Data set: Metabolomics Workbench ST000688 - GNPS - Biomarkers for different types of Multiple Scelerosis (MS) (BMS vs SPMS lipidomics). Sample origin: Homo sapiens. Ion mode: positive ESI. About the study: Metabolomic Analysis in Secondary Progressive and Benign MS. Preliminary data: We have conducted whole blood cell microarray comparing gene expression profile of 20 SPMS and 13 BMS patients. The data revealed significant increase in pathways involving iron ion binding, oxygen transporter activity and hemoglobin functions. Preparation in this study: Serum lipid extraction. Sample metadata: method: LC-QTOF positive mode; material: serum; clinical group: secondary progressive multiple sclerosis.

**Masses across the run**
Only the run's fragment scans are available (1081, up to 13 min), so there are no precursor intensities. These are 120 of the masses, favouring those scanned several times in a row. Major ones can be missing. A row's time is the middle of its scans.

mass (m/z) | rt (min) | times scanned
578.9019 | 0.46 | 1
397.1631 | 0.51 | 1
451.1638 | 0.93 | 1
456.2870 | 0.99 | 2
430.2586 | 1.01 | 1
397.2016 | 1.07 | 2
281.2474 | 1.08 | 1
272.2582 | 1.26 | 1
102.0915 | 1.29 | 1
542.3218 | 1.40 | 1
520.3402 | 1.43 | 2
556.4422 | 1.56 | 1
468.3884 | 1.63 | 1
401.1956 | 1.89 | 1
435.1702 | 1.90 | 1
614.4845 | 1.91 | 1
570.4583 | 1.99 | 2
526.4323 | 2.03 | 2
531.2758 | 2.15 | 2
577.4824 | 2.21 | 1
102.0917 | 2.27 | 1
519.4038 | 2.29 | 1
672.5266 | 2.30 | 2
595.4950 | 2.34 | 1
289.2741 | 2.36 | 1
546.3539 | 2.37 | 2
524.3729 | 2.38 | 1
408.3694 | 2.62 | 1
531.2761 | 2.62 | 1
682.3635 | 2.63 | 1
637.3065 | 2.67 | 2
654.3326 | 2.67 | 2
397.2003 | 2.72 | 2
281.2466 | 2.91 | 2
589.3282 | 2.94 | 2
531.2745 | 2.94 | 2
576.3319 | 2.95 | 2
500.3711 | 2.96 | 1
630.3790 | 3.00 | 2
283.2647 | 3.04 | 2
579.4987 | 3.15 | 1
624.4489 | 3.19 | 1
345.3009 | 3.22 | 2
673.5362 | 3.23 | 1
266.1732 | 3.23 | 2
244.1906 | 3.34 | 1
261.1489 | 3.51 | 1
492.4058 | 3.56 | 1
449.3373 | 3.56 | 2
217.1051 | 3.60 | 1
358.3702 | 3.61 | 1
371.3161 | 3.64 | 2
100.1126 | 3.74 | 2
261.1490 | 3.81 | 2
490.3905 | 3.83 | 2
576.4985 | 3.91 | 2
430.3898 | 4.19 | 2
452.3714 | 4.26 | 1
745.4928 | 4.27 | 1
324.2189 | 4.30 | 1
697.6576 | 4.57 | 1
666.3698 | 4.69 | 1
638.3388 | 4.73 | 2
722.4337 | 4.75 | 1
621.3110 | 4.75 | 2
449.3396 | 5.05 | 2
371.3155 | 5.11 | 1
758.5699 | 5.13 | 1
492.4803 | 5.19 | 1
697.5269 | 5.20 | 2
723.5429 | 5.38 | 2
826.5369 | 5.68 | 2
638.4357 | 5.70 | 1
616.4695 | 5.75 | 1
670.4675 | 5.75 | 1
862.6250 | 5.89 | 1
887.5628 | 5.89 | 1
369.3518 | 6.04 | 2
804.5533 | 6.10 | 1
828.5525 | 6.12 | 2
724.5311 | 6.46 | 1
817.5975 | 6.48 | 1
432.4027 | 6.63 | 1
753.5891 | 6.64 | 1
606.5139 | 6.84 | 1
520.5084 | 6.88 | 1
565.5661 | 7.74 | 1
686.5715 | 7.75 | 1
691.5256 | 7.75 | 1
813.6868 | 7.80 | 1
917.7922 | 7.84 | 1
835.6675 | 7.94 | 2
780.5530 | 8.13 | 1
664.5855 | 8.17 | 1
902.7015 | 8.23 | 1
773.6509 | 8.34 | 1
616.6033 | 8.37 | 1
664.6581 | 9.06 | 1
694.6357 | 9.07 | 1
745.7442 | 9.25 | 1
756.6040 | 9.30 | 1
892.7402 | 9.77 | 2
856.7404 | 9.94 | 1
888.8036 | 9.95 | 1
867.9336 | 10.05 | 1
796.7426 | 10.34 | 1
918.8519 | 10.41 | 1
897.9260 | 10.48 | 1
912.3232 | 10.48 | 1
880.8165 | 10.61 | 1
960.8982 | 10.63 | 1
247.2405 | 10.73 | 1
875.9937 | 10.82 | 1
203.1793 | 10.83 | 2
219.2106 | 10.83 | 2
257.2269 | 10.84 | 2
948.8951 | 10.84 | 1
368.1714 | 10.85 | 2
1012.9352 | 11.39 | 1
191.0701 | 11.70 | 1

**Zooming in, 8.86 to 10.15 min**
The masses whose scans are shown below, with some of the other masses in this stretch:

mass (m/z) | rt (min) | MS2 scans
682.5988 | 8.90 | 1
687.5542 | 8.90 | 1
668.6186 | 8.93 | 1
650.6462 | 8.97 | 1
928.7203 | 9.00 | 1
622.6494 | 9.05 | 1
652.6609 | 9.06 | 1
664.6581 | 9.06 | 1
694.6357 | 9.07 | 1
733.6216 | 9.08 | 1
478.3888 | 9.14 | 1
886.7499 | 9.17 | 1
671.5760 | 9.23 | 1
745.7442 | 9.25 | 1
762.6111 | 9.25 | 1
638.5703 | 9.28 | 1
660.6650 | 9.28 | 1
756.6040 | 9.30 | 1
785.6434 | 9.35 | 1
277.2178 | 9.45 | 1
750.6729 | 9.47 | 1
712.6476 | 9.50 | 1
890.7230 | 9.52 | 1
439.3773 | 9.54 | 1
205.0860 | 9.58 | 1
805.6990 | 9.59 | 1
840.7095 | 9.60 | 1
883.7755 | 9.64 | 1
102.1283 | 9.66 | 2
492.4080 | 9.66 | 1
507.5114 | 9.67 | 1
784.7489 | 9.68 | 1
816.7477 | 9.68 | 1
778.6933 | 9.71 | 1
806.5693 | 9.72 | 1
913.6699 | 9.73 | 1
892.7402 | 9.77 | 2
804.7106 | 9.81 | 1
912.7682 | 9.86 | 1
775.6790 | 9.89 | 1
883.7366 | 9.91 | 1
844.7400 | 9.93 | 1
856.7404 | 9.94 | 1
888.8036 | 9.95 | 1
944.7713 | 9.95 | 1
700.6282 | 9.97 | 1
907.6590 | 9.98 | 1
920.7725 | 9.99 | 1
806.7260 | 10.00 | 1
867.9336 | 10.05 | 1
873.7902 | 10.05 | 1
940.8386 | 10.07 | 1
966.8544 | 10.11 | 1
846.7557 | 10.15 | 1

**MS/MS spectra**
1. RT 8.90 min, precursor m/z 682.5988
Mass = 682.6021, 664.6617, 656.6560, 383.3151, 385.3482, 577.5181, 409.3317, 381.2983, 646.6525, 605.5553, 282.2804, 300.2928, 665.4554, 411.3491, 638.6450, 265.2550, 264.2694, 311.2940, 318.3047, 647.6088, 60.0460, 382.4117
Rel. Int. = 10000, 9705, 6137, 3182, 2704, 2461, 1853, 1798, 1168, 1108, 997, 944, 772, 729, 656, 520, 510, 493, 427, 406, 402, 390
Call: Ion formula C41H80NO6+; adduct and structure open.

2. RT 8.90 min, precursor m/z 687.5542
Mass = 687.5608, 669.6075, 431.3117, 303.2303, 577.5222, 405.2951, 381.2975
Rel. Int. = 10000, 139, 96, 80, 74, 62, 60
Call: Ion formula C41H76NaO6+; adduct and structure open. Estimated probability 0.90. Likely class: Glycerolipids. Another ion of the same compound would help confirm this.

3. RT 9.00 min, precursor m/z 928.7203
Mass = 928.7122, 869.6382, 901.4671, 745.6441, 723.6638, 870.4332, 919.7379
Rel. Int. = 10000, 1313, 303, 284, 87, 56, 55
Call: C54H100NNaO7P+; most likely C54H100NO7P as [M+Na]+. No structure assigned. Estimated probability 0.93.

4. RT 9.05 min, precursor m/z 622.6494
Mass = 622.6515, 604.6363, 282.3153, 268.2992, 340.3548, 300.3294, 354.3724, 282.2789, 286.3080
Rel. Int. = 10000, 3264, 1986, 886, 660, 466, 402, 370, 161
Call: C41H84NO2+; most likely C41H83NO2 as [M+H]+. No structure assigned. Estimated probability 0.97.
Possible structures for C41H83NO2 [M+H]+ (probability):
  CCCCCCCCCCCCCCCCCCCCCCC(=O)NC(C)C(O)CCCCCCCCCCCCCCC (in silico): 0.11
  not listed: 0.89

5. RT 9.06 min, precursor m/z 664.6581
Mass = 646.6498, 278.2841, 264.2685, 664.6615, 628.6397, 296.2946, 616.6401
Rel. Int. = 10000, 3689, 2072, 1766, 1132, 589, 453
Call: Ion formula C43H86NO3+; adduct and structure open. Estimated probability 1.00.

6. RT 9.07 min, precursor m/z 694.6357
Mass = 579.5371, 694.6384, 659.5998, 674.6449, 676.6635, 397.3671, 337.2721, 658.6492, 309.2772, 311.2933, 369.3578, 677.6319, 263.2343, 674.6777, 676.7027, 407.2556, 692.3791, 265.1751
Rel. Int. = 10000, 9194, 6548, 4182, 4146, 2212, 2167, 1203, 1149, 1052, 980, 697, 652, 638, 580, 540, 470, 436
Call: diacylglycerol; DG 18:2_22:0; C43H80O5; [M+NH4]+.

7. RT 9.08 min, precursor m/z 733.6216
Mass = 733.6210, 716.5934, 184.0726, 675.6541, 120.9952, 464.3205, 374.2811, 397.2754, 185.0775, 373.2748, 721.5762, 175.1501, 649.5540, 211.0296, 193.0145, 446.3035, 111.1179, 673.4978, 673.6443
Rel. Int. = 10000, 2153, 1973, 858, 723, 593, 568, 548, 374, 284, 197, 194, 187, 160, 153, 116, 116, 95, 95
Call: Level 3: SM 36:0;O2 | C41H85N2O6P | [M+H]+.

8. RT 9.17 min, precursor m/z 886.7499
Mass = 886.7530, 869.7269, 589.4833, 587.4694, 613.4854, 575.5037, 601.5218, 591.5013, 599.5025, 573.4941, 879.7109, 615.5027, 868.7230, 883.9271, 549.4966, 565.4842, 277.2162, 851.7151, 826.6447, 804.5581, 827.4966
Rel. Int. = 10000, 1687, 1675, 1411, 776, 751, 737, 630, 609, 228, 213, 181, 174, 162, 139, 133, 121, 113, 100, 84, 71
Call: Best ion formula, uncertain: C55H100NO7+.

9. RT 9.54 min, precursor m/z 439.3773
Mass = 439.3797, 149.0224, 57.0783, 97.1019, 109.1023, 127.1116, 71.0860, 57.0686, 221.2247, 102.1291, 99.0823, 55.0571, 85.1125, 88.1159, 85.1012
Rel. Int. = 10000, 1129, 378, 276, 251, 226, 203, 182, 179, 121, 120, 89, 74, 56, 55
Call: Small ions: 109.1023 C8H13+, 102.1291 C6H16N+, 97.1019 C7H13+, 71.0860 C5H11+, 57.0686 C4H9+.

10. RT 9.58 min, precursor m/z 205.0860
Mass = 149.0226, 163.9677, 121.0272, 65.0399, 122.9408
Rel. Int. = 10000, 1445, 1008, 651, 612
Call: Mass differences fit C4H8 to 149.0226. [M+H-H2O]+ of C12H14O4; probably Monobutyl phthalate, CCCCOC(=O)c1ccccc1C(=O)O or a near isomer. Estimated probability 0.83.
Possible structures for C12H14O4 [M+H-H2O]+ (probability):
  Monobutyl phthalate, CCCCOC(=O)c1ccccc1C(=O)O: 0.40
  not listed: 0.60

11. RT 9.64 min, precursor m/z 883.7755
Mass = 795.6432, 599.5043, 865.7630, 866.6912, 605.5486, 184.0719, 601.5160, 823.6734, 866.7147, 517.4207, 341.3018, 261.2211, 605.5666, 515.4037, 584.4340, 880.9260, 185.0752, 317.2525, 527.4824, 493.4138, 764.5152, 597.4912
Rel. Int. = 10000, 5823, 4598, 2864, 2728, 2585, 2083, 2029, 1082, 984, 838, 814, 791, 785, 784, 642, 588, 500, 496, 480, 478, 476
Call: Mass differences fit H2O to 865.7630. Best ion formula, uncertain: C57H103O6+. Estimated probability 0.79.

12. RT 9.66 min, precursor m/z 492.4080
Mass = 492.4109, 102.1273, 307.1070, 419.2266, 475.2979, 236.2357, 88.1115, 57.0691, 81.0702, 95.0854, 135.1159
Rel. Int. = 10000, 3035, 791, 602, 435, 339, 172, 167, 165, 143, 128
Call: Small ions: 102.1273 C6H16N+, 88.1115 C5H14N+, 81.0702 C6H9+, 57.0691 C4H9+. Ranked ion formulas (unconfirmed): C30H54NO4+, score 0.36.

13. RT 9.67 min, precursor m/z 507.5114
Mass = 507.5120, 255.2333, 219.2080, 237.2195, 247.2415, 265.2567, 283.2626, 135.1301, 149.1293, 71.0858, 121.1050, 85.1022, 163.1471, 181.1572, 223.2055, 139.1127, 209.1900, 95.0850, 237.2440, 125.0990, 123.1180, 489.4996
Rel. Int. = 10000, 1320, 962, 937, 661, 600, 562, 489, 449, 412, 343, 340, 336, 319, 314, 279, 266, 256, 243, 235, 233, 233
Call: Mass differences fit H2O to 489.4996. Small ions: 139.1127 C9H15O+, 123.1180 C9H15+, 85.1022 C6H13+, 71.0858 C5H11+.

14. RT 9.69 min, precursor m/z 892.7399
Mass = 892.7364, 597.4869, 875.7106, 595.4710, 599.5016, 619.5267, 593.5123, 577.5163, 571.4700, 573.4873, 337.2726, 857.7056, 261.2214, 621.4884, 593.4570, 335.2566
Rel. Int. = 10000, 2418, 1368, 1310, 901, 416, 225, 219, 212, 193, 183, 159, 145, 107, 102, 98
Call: Level 3: TG 54:8 | C57H94O6 | [M+NH4]+.

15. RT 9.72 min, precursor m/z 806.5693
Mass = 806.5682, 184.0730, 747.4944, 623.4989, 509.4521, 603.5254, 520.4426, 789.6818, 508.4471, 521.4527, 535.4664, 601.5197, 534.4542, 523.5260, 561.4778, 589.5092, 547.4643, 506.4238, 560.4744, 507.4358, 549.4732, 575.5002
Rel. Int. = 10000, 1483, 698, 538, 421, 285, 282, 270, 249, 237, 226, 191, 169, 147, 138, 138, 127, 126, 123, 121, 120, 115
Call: Mass differences fit C3H9N to 747.4944. C46H81NO8P+; most likely C46H80NO8P as [M+H]+. No structure assigned. Estimated probability 0.76.

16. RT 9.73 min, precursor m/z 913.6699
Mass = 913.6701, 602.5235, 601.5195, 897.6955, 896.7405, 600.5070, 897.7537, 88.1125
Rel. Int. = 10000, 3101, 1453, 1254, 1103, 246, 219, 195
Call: Elutes with scan 14, and the two masses fit one molecule, C57H94O6, as [M+NH4]+ there and [M+K]+ here. So this ion is probably C57H94KO6+.

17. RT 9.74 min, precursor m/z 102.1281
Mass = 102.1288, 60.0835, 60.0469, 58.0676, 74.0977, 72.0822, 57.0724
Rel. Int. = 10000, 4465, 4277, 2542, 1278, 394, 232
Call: Mass differences fit C2H4 to 74.0977. Best ion formula, uncertain: C6H16N+. Much of the strong signal is not assigned to this ion.

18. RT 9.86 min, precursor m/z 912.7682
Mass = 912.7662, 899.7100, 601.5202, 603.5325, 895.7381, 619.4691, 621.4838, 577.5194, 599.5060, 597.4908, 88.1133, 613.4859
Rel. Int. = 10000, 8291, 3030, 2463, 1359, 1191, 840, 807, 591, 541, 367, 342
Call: Mass differences fit NH3 to 895.7381. Best ion formula, uncertain: C57H102NO7+.

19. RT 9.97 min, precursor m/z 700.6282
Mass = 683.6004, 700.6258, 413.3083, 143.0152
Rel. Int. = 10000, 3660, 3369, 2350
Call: Mass differences fit NH3 to 683.6004. Tentatively octadecyl 3-(3-octadecoxy-3-oxopropyl)sulfanylpropanoate, CCCCCCCCCCCCCCCCCCOC(=O)CCSCCC(=O)OCCCCCCCCCCCCCCCCCC or a related isomer (C42H82O4S, [M+NH4]+). Estimated probability 0.52.

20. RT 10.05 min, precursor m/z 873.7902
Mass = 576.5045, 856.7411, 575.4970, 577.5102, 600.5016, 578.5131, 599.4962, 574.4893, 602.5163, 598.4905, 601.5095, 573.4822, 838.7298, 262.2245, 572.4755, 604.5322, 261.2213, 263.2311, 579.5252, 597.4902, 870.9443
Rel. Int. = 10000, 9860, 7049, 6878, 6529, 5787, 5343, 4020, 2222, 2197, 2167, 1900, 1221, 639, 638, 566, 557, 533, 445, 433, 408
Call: Best ion formula, uncertain: C56H105O6+. Another ion of the same compound would help confirm this.

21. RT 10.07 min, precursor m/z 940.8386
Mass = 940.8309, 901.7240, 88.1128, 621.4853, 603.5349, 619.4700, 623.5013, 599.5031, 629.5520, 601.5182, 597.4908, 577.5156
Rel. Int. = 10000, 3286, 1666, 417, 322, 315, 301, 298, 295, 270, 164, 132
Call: Ion formula C60H110NO6+; adduct and structure open. This scan alone may not settle the call.

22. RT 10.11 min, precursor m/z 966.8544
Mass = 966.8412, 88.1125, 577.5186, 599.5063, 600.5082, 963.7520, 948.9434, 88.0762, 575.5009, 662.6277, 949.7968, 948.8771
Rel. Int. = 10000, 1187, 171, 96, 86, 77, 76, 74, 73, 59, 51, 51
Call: Best ion formula, uncertain: C62H112NO6+. This scan alone may not settle the call. Estimated probability 0.72.

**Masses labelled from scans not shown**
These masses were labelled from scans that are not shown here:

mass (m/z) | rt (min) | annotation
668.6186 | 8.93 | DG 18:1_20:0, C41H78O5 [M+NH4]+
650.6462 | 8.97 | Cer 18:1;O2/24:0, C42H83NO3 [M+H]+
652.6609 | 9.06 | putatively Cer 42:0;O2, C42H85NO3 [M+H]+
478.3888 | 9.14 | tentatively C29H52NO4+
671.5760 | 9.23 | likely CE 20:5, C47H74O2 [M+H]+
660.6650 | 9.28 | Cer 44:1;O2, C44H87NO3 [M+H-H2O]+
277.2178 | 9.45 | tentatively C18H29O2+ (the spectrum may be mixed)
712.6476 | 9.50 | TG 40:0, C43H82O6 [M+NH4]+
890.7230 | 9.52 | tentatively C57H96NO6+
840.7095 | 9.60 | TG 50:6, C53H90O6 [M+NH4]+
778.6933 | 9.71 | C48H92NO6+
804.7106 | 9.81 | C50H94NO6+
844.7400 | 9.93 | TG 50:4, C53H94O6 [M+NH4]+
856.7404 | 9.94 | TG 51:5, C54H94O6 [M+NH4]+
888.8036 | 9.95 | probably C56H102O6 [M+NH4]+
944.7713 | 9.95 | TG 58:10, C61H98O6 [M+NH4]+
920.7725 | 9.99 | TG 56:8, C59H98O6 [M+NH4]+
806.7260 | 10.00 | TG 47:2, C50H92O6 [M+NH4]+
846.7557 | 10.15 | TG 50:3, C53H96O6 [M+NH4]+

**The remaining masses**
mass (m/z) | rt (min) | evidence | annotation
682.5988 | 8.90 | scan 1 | probably C41H80NO6+
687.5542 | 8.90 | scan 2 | probably C41H76NaO6+
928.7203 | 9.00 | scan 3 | probably C54H100NO7P [M+Na]+
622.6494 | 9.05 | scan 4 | probably C41H83NO2 [M+H]+
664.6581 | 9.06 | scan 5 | C43H86NO3+
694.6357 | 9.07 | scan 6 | DG 18:2_22:0, C43H80O5 [M+NH4]+
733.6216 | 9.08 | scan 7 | SM 36:0;O2, C41H85N2O6P [M+H]+
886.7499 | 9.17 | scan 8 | tentatively C55H100NO7+
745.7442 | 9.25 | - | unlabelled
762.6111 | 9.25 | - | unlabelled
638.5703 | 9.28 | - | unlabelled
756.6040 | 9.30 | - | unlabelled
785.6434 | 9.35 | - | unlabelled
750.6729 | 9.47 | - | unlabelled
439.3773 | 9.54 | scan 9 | unlabelled
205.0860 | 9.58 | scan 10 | likely Monobutyl phthalate or an isomer, C12H14O4 [M+H-H2O]+, usually a lab contaminant
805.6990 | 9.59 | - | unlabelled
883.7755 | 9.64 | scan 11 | tentatively C57H103O6+
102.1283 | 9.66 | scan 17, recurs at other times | tentatively C6H16N+ (the spectrum may be mixed) (perhaps background, or a peak's tail)
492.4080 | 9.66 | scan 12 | unlabelled
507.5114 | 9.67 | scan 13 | unlabelled
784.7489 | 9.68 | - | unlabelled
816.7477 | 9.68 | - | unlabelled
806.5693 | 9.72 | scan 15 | probably C46H80NO8P [M+H]+
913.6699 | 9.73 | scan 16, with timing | probably [M+K]+ of the molecule that gives 892.7402 (TG 54:8)
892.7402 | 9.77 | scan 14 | TG 54:8, C57H94O6 [M+NH4]+
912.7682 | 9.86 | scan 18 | tentatively C57H102NO7+
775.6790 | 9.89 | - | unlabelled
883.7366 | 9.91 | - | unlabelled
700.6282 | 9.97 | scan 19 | tentatively octadecyl 3-(3-octadecoxy-3-oxopropyl)sulfanylpropanoate or an isomer, C42H82O4S [M+NH4]+, usually a lab contaminant
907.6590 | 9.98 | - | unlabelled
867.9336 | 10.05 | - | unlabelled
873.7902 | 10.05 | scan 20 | tentatively C56H105O6+
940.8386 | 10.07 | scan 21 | probably C60H110NO6+
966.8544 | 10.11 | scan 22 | tentatively C62H112NO6+

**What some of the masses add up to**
- At 9.77 min, 2 masses probably come from one molecule, TG 54:8 (C57H94O6): 892.7402 [M+NH4]+ and 913.6699 [M+K]+.